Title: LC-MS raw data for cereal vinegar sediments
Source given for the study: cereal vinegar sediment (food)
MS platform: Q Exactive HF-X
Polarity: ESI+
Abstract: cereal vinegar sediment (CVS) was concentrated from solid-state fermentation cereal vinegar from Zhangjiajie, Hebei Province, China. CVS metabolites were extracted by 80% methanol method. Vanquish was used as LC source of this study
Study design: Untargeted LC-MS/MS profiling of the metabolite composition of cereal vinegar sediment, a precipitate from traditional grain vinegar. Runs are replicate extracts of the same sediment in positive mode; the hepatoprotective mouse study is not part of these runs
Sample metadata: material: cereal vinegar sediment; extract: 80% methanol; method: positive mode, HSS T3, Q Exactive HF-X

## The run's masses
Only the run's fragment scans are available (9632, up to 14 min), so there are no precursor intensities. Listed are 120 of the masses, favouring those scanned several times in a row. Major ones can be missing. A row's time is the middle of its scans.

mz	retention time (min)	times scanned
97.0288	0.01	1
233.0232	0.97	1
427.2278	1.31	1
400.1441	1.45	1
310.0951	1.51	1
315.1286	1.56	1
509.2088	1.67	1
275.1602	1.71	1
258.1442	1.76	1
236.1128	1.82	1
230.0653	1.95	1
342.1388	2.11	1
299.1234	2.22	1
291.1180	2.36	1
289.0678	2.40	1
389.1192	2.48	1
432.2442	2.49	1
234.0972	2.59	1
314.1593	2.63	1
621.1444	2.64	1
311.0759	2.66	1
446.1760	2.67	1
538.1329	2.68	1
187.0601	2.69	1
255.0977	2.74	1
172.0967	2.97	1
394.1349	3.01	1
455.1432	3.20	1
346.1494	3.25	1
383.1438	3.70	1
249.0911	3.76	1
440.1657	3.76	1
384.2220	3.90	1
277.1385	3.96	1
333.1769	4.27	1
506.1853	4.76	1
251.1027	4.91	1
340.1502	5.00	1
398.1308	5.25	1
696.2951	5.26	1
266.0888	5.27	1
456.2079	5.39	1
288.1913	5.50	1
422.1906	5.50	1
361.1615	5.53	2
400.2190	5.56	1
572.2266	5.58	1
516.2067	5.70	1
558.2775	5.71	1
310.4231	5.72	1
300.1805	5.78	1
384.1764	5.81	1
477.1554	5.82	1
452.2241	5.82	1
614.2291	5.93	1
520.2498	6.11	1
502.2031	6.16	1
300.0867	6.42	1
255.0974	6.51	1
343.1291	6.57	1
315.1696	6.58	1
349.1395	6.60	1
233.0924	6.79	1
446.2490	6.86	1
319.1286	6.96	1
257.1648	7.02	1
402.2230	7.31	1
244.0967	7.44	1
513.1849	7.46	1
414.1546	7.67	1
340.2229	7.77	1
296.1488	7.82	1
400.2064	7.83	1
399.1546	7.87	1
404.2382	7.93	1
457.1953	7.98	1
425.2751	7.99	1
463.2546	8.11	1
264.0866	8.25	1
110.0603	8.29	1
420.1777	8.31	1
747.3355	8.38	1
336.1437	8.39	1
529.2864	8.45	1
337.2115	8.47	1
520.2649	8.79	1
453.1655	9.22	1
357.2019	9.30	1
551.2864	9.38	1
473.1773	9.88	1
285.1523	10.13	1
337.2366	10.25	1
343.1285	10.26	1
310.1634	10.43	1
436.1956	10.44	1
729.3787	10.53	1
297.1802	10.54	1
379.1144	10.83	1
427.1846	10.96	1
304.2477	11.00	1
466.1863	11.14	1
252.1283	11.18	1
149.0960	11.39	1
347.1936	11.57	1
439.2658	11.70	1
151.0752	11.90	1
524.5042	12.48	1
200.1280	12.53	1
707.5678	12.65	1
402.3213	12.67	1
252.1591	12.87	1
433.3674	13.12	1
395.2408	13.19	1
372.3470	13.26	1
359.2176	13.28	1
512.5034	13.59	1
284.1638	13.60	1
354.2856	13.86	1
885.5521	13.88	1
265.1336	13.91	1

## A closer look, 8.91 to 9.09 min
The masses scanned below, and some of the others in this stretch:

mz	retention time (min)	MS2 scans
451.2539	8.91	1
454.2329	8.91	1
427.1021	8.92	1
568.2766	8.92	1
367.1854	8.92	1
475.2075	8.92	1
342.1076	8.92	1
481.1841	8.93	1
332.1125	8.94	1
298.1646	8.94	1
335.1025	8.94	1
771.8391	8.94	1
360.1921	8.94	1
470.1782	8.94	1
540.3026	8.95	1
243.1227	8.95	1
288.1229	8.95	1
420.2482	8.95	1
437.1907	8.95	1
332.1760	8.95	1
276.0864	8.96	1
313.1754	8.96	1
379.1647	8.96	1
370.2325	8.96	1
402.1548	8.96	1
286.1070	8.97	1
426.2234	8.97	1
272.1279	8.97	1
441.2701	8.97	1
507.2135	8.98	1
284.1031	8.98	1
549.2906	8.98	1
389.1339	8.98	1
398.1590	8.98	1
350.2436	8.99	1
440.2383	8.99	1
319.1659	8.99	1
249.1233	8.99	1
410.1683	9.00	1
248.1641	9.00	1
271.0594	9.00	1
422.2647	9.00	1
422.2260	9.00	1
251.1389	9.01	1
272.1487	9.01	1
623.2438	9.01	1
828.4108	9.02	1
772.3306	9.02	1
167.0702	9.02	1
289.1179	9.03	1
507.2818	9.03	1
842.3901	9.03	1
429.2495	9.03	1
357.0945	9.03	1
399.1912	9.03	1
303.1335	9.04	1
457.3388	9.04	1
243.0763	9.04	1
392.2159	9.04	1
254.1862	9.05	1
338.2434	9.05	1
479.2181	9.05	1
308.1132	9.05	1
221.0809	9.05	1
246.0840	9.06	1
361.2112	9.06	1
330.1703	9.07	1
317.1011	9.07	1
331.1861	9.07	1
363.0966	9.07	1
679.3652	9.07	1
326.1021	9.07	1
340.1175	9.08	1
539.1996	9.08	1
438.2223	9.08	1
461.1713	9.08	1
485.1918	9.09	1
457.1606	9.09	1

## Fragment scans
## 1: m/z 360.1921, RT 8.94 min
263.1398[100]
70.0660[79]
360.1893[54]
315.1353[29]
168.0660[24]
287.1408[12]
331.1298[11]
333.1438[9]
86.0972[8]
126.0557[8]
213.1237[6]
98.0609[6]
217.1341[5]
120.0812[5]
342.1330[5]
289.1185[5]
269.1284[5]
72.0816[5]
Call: Tentative formulas, best first: C19H26N3O4+, score 0.70. Top candidate: [M+H]+ of C19H25N3O4. If C19H26N3O4+: fragments: 315.1353 C17H19N2O4+, 287.1408 C16H19N2O3+, 263.1398 C14H19N2O3+, 217.1341 C13H17N2O+, 213.1237 C10H17N2O3+, 168.0660 C8H10NO3+, 126.0557 C6H8NO2+, 120.0812 C8H10N+, 98.0609 C5H8NO+, 86.0972 C5H12N+, 72.0816 C4H10N+, 70.0660 C4H8N+. Precursor loses C2H7N to 315.1353.

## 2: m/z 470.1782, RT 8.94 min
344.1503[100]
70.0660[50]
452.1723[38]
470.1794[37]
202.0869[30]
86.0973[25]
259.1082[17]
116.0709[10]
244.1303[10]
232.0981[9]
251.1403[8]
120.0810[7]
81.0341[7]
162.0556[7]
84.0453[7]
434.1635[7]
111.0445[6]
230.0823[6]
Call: Fragments with one fitting formula: 120.0810 C8H10N+, 116.0709 C5H10NO2+, 111.0445 C6H7O2+, 86.0973 C5H12N+, 81.0341 C5H5O+.

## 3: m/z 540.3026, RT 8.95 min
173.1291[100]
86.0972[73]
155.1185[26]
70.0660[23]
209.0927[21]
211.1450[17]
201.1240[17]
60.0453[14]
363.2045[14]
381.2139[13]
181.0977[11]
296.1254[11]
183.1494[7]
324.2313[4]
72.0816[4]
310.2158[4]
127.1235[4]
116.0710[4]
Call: Ion C25H42N5O8+, likely [M+H]+ of C25H41N5O8; structure open. (p = 0.86).
Annotated peaks:
- 381.2139 = C18H29N4O5+
- 363.2045 = C18H27N4O4+
- 296.1254 = C13H18N3O5+
- 211.1450 = C11H19N2O2+
- 209.0927 = C10H13N2O3+
- 201.1240 = C9H17N2O3+
- 183.1494 = C10H19N2O+
- 181.0977 = C9H13N2O2+
- 173.1291 = C8H17N2O2+
- 155.1185 = C8H15N2O+
- 86.0972 = C5H12N+
- 72.0816 = C4H10N+
- 70.0660 = C4H8N+
- 60.0453 = C2H6NO+

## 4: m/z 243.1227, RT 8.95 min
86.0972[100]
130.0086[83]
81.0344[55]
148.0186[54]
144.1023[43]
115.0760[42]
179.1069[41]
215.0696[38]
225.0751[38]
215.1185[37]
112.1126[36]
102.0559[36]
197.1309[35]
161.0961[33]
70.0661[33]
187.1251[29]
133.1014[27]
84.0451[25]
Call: Precursor loses CH2O2 + H2O to 179.1069. Fragments with one fitting formula: 133.1014 C10H13+, 115.0760 C6H11O2+, 112.1126 C7H14N+, 86.0972 C5H12N+, 84.0451 C4H6NO+, 81.0344 C5H5O+.

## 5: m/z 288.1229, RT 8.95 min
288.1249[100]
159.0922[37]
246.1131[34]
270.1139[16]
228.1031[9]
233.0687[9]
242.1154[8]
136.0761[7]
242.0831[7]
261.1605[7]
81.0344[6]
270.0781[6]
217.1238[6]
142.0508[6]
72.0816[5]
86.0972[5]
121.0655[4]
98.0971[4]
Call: Tentative composition C16H18NO4+. (p = 0.72).
Annotated peaks:
- 288.1249 = C16H18NO4+ precursor
- 270.1139 = C16H16NO3+ (loss of H2O)
- 246.1131 = C14H16NO3+ (loss of C2H2O)
- 242.0831 = C14H12NO3+ (loss of C2H6O)
- 233.0687 = C12H11NO4+•
- 228.1031 = C14H14NO2+ (loss of C2H4O2)
- 217.1238 = C14H17O2+ (loss of C2HNO2)
- 142.0508 = C6H8NO3+
- 136.0761 = C8H10NO+
- 121.0655 = C8H9O+
- 98.0971 = C6H12N+
- 86.0972 = C5H12N+
- 81.0344 = C5H5O+
- 72.0816 = C4H10N+

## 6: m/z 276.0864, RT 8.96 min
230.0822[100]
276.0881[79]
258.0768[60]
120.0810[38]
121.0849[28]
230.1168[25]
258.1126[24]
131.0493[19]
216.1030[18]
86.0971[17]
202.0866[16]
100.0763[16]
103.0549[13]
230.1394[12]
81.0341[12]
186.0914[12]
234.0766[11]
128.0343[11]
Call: Ion C14H14NO5+, likely [M+H]+ of C14H13NO5; structure open. (p = 0.85).
Annotated peaks:
- 276.0881 = C14H14NO5+ precursor
- 258.0768 = C14H12NO4+ (loss of H2O)
- 234.0766 = C12H12NO4+ (loss of C2H2O)
- 230.0822 = C13H12NO3+ (loss of CH2O2)
- 202.0866 = C12H12NO2+ (loss of C2H2O3)
- 186.0914 = C12H12NO+ (loss of C2H2O4)
- 131.0493 = C9H7O+
- 128.0343 = C5H6NO3+
- 120.0810 = C8H10N+
- 103.0549 = C8H7+
- 81.0341 = C5H5O+

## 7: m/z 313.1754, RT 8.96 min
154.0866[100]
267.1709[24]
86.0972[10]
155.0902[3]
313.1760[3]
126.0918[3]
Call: Tentative composition C15H25N2O5+. (p = 0.66). Likely class: Carboxylic acids and derivatives.
Annotated peaks:
- 313.1760 = C15H25N2O5+ precursor
- 267.1709 = C14H23N2O3+ (loss of CH2O2)
- 154.0866 = C8H12NO2+
- 86.0972 = C5H12N+

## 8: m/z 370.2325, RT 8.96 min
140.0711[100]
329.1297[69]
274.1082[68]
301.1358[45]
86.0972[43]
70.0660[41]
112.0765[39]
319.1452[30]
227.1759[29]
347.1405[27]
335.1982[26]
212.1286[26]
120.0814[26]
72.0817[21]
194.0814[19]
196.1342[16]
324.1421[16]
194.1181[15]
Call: Tentative composition C18H32N3O5+. (p = 0.55).
Annotated peaks:
- 335.1982 = C18H27N2O4+ (loss of H2O + NH3)
- 227.1759 = C12H23N2O2+
- 212.1286 = C11H18NO3+
- 196.1342 = C11H18NO2+
- 194.1181 = C11H16NO2+
- 194.0814 = C10H12NO3+
- 140.0711 = C7H10NO2+
- 120.0814 = C8H10N+
- 112.0765 = C6H10NO+
- 86.0972 = C5H12N+
- 72.0817 = C4H10N+
- 70.0660 = C4H8N+

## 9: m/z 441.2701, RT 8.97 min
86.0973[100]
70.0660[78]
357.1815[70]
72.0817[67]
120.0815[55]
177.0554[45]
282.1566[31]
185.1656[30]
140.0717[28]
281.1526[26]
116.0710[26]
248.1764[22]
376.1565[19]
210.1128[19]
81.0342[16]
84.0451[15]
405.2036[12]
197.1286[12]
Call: Fragments with one fitting formula: 140.0717 C7H10NO2+, 120.0815 C8H10N+, 116.0710 C5H10NO2+, 86.0973 C5H12N+, 84.0451 C4H6NO+, 81.0342 C5H5O+.

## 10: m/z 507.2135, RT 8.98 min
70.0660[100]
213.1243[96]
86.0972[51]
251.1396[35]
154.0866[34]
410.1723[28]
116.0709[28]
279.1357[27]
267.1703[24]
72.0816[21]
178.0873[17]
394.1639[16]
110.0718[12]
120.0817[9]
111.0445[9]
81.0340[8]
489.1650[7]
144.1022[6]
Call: Fragments with one fitting formula: 154.0866 C8H12NO2+, 144.1022 C7H14NO2+, 120.0817 C8H10N+, 116.0709 C5H10NO2+, 111.0445 C6H7O2+, 110.0718 C5H8N3+, 86.0972 C5H12N+, 81.0340 C5H5O+, 72.0816 C4H10N+, 70.0660 C4H8N+.

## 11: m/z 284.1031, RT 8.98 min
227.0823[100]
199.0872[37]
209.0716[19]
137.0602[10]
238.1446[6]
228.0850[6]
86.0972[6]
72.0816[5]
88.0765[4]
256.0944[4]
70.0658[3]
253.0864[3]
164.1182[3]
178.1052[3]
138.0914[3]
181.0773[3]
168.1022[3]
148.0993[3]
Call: Ion C15H14N3O3+, likely [M+H]+ of C15H13N3O3; structure open. (p = 0.99).
Annotated peaks:
- 227.0823 = C13H11N2O2+ (loss of C2H3NO)
- 209.0716 = C13H9N2O+ (loss of C2H5NO2)
- 199.0872 = C12H11N2O+ (loss of C3H3NO2)
- 137.0602 = C8H9O2+

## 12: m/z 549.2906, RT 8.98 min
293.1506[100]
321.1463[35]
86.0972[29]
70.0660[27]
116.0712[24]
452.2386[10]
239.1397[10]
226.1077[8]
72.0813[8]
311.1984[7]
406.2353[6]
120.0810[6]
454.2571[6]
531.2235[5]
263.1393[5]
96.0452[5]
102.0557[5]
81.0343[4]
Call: Fragments with one fitting formula: 120.0810 C8H10N+, 116.0712 C5H10NO2+, 86.0972 C5H12N+, 72.0813 C4H10N+, 70.0660 C4H8N+.

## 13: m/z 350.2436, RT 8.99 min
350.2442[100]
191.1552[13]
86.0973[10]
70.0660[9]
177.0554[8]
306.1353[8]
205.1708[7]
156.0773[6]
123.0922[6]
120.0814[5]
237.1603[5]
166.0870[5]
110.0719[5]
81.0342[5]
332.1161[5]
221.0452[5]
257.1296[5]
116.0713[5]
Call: Fragments with one fitting formula: 156.0773 C6H10N3O2+, 123.0922 C7H11N2+, 120.0814 C8H10N+, 116.0713 C5H10NO2+, 110.0719 C5H8N3+, 86.0973 C5H12N+, 81.0342 C5H5O+.

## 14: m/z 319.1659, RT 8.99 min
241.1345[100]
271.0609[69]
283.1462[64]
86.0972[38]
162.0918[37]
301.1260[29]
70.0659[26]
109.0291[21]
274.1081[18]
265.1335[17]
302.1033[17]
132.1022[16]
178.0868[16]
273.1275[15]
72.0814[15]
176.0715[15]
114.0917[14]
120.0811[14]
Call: Precursor loses 2 H2O to 283.1462. Fragments with one fitting formula: 132.1022 C6H14NO2+, 120.0811 C8H10N+, 114.0917 C6H12NO+, 109.0291 C6H5O2+, 86.0972 C5H12N+, 72.0814 C4H10N+, 70.0659 C4H8N+.

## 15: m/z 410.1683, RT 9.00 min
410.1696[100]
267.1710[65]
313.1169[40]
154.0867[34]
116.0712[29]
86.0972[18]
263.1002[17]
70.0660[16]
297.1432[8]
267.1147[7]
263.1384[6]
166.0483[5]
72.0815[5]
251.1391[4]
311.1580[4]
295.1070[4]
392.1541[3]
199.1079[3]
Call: The ion is best explained as C20H23F3N3O3+.
Annotated peaks:
- 410.1696 = C20H23F3N3O3+ precursor
- 311.1580 = C16H21F2N2O2+ (loss of C4H2FNO)
- 295.1070 = C15H14F3N2O+
- 267.1710 = C14H23N2O3+
- 263.1384 = C12H18F3N2O+
- 263.1002 = C14H13F2N2O+
- 199.1079 = C9H15N2O3+
- 166.0483 = C6H7F3NO+
- 154.0867 = C8H12NO2+
- 116.0712 = C5H10NO2+
- 86.0972 = C5H12N+
- 72.0815 = C4H10N+
- 70.0660 = C4H8N+

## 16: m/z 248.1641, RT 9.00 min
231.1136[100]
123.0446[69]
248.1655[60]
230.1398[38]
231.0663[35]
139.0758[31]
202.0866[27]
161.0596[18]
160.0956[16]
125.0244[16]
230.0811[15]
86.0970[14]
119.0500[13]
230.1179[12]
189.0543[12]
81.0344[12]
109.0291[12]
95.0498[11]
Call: Tentative composition C15H22NO2+.

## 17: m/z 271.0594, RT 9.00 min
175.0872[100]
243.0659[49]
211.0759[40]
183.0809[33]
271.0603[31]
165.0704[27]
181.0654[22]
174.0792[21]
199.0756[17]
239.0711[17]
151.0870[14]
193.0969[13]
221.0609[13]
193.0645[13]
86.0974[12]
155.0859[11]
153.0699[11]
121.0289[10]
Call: Precursor loses CO to 243.0659. Fragments with one fitting formula: 151.0870 C8H11N2O+.

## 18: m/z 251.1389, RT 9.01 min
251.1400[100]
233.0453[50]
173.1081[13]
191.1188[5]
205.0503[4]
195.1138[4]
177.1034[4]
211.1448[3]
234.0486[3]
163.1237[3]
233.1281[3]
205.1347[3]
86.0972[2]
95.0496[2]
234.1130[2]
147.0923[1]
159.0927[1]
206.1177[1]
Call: Tentative composition C13H19N2O3+.

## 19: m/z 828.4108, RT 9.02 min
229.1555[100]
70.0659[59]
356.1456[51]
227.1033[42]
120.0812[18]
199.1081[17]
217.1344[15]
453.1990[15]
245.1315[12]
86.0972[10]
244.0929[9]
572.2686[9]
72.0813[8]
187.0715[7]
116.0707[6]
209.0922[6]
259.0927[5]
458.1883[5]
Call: Fragments with one fitting formula: 120.0812 C8H10N+, 116.0707 C5H10NO2+, 86.0972 C5H12N+, 72.0813 C4H10N+, 70.0659 C4H8N+.

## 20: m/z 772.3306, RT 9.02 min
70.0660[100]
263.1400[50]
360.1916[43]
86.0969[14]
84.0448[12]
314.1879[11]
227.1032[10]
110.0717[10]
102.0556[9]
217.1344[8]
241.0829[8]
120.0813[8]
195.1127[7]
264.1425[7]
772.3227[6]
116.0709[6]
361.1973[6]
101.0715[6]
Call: Fragments with one fitting formula: 120.0813 C8H10N+, 116.0709 C5H10NO2+, 110.0717 C5H8N3+, 102.0556 C4H8NO2+, 101.0715 C4H9N2O+, 86.0969 C5H12N+, 84.0448 C4H6NO+, 70.0660 C4H8N+.

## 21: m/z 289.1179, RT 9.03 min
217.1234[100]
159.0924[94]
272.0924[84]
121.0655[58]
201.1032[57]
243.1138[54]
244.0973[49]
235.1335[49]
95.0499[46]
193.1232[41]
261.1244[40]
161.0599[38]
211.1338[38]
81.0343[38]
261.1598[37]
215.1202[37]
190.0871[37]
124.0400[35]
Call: Ion C15H17N2O4+, likely [M+H]+ of C15H16N2O4; structure open. (p = 0.83).
Annotated peaks:
- 272.0924 = C15H14NO4+ (loss of NH3)
- 261.1244 = C14H17N2O3+ (loss of CO)
- 244.0973 = C14H14NO3+ (loss of CH3NO)
- 243.1138 = C14H15N2O2+ (loss of CH2O2)
- 217.1234 = C14H17O2+ (loss of CN2O2)
- 201.1032 = C12H13N2O+ (loss of C3H4O3)
- 193.1232 = C12H17O2+ (loss of C3N2O2)
- 190.0871 = C11H12NO2+ (loss of C4H5NO2)
- 161.0599 = C10H9O2+
- 159.0924 = C10H11N2+
- 124.0400 = C6H6NO2+
- 121.0655 = C8H9O+
- 95.0499 = C6H7O+
- 81.0343 = C5H5O+

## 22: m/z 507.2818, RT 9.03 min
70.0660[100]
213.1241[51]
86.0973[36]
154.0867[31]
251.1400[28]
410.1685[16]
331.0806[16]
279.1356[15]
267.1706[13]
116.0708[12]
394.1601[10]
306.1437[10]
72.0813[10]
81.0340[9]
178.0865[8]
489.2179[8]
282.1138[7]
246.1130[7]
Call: Ion C25H39N4O7+, likely [M+H]+ of C25H38N4O7; structure open. (p = 0.92).
Annotated peaks:
- 279.1356 = C14H19N2O4+
- 267.1706 = C14H23N2O3+
- 251.1400 = C13H19N2O3+
- 246.1130 = C14H16NO3+
- 213.1241 = C10H17N2O3+
- 178.0865 = C10H12NO2+
- 154.0867 = C8H12NO2+
- 116.0708 = C5H10NO2+
- 86.0973 = C5H12N+
- 81.0340 = C5H5O+
- 72.0813 = C4H10N+
- 70.0660 = C4H8N+

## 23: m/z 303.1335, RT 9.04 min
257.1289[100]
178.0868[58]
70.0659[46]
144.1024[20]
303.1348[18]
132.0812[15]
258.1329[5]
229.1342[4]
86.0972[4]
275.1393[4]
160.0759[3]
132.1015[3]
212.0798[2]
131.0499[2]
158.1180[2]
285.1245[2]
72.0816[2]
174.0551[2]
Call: Ion formula C16H19N2O4+; adduct and structure open. (p = 1.00). Likely class: Carboxylic acids and derivatives.
Annotated peaks:
- 303.1348 = C16H19N2O4+ precursor
- 257.1289 = C15H17N2O2+ (loss of CH2O2)
- 229.1342 = C14H17N2O+ (loss of C2H2O3)
- 178.0868 = C10H12NO2+
- 144.1024 = C7H14NO2+
- 132.0812 = C9H10N+
- 86.0972 = C5H12N+
- 70.0659 = C4H8N+

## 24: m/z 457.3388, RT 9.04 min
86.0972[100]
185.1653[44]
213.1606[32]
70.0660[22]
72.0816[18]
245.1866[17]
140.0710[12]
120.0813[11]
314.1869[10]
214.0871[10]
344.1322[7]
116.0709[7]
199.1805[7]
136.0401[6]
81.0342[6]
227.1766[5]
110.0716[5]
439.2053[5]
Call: Ion C23H45N4O5+, likely [M+H]+ of C23H44N4O5; structure open. (p = 0.97).
Annotated peaks:
- 245.1866 = C12H25N2O3+
- 227.1766 = C12H23N2O2+
- 214.0871 = C13H12NO2+
- 213.1606 = C11H21N2O2+
- 199.1805 = C11H23N2O+
- 185.1653 = C10H21N2O+
- 140.0710 = C7H10NO2+
- 136.0401 = C7H6NO2+
- 120.0813 = C8H10N+
- 116.0709 = C5H10NO2+
- 110.0716 = C5H8N3+
- 86.0972 = C5H12N+
- 81.0342 = C5H5O+
- 72.0816 = C4H10N+
- 70.0660 = C4H8N+

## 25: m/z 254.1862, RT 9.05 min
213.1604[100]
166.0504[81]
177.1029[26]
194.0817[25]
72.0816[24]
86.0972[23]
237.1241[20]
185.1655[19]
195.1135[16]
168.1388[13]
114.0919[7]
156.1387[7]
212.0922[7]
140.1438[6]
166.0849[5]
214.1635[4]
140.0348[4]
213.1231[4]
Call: Tentative composition C13H24N3O2+. (p = 0.55).
Annotated peaks:
- 213.1604 = C11H21N2O2+ (loss of C2H3N)
- 195.1135 = C10H15N2O2+ (loss of C3H9N)
- 185.1655 = C10H21N2O+ (loss of C3H3NO)
- 177.1029 = C10H13N2O+
- 168.1388 = C10H18NO+ (loss of C3H6N2O)
- 156.1387 = C9H18NO+ (loss of C4H6N2O)
- 140.1438 = C9H18N+
- 114.0919 = C6H12NO+
- 86.0972 = C5H12N+
- 72.0816 = C4H10N+

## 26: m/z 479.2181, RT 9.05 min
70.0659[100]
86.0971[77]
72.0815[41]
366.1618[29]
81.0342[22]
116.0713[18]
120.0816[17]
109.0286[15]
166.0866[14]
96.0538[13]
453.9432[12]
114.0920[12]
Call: Fragments with one fitting formula: 120.0816 C8H10N+, 116.0713 C5H10NO2+, 114.0920 C6H12NO+, 109.0286 C6H5O2+, 86.0971 C5H12N+, 81.0342 C5H5O+, 72.0815 C4H10N+, 70.0659 C4H8N+.

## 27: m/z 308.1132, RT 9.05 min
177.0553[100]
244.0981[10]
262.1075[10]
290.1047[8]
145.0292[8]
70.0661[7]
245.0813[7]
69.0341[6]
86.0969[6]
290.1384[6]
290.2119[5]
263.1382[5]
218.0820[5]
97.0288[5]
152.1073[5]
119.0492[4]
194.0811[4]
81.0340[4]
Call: Ion formula C15H18NO6+; adduct and structure open. (p = 1.00).
Annotated peaks:
- 245.0813 = C14H13O4+ (loss of CH5NO2)
- 244.0981 = C14H14NO3+ (loss of CH2O2 + H2O)
- 218.0820 = C12H12NO3+ (loss of C3H6O3)
- 194.0811 = C10H12NO3+
- 177.0553 = C10H9O3+
- 152.1073 = C9H14NO+
- 145.0292 = C9H5O2+
- 119.0492 = C8H7O+
- 97.0288 = C5H5O2+
- 86.0969 = C5H12N+
- 81.0340 = C5H5O+
- 70.0661 = C4H8N+
- 69.0341 = C4H5O+

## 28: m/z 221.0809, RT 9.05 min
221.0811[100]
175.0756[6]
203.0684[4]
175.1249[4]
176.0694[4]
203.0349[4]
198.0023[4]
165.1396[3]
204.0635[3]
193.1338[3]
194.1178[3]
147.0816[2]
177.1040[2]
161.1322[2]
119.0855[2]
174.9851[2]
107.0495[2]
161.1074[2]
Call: Ion formula C12H13O4+; adduct and structure open.

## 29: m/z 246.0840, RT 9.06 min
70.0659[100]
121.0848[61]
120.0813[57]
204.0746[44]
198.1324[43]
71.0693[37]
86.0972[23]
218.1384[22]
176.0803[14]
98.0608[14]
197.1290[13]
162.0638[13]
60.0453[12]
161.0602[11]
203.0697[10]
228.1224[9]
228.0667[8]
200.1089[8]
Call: Precursor loses C2H2O to 204.0746. Fragments with one fitting formula: 120.0813 C8H10N+, 98.0608 C5H8NO+, 70.0659 C4H8N+.

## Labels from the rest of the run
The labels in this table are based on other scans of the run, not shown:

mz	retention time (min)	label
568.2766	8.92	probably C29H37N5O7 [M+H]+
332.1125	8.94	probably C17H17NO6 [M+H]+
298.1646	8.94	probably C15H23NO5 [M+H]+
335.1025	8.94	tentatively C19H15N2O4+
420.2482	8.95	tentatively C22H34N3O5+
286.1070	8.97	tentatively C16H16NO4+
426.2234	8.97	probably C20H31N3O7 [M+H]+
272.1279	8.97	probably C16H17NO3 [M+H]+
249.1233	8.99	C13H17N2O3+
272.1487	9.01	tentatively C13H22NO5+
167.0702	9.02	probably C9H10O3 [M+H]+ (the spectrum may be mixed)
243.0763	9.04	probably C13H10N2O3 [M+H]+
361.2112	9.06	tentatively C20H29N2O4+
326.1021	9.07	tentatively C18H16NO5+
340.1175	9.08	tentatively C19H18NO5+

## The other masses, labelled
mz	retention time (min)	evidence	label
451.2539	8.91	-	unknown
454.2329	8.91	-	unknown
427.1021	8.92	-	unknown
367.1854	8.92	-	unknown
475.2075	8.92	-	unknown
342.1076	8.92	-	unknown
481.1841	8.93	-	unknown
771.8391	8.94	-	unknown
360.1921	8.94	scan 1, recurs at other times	unknown (perhaps background, or a peak's tail)
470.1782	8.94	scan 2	unknown
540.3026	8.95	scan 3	probably C25H41N5O8 [M+H]+
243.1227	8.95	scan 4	unknown
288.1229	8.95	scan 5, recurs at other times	tentatively C16H18NO4+ (perhaps background, or a peak's tail)
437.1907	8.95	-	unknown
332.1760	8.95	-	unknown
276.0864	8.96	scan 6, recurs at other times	probably C14H13NO5 [M+H]+ (perhaps background, or a peak's tail)
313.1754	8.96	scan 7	tentatively C15H25N2O5+
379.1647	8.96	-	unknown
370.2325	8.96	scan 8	tentatively C18H32N3O5+
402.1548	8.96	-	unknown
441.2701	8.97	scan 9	unknown
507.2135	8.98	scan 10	unknown
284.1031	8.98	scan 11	probably C15H13N3O3 [M+H]+
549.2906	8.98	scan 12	unknown
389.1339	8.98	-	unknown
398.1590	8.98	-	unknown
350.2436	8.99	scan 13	unknown
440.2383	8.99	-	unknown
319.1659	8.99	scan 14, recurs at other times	unknown (perhaps background, or a peak's tail)
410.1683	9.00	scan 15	C20H23F3N3O3+
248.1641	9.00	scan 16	tentatively C15H22NO2+
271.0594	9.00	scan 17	unknown
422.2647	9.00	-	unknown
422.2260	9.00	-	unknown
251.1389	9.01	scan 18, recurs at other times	tentatively C13H19N2O3+ (perhaps background, or a peak's tail)
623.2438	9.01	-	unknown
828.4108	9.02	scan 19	unknown
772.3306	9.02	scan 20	unknown
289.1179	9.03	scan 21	probably C15H16N2O4 [M+H]+
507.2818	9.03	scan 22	probably C25H38N4O7 [M+H]+
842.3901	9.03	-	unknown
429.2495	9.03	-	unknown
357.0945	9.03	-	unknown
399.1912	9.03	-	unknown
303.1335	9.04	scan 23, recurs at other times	C16H19N2O4+ (perhaps background, or a peak's tail)
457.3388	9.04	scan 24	probably C23H44N4O5 [M+H]+
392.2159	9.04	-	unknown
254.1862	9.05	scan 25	tentatively C13H24N3O2+
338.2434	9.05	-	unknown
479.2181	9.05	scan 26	unknown
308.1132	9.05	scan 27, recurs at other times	C15H18NO6+ (perhaps background, or a peak's tail)
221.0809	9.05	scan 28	probably C12H13O4+
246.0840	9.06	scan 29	unknown
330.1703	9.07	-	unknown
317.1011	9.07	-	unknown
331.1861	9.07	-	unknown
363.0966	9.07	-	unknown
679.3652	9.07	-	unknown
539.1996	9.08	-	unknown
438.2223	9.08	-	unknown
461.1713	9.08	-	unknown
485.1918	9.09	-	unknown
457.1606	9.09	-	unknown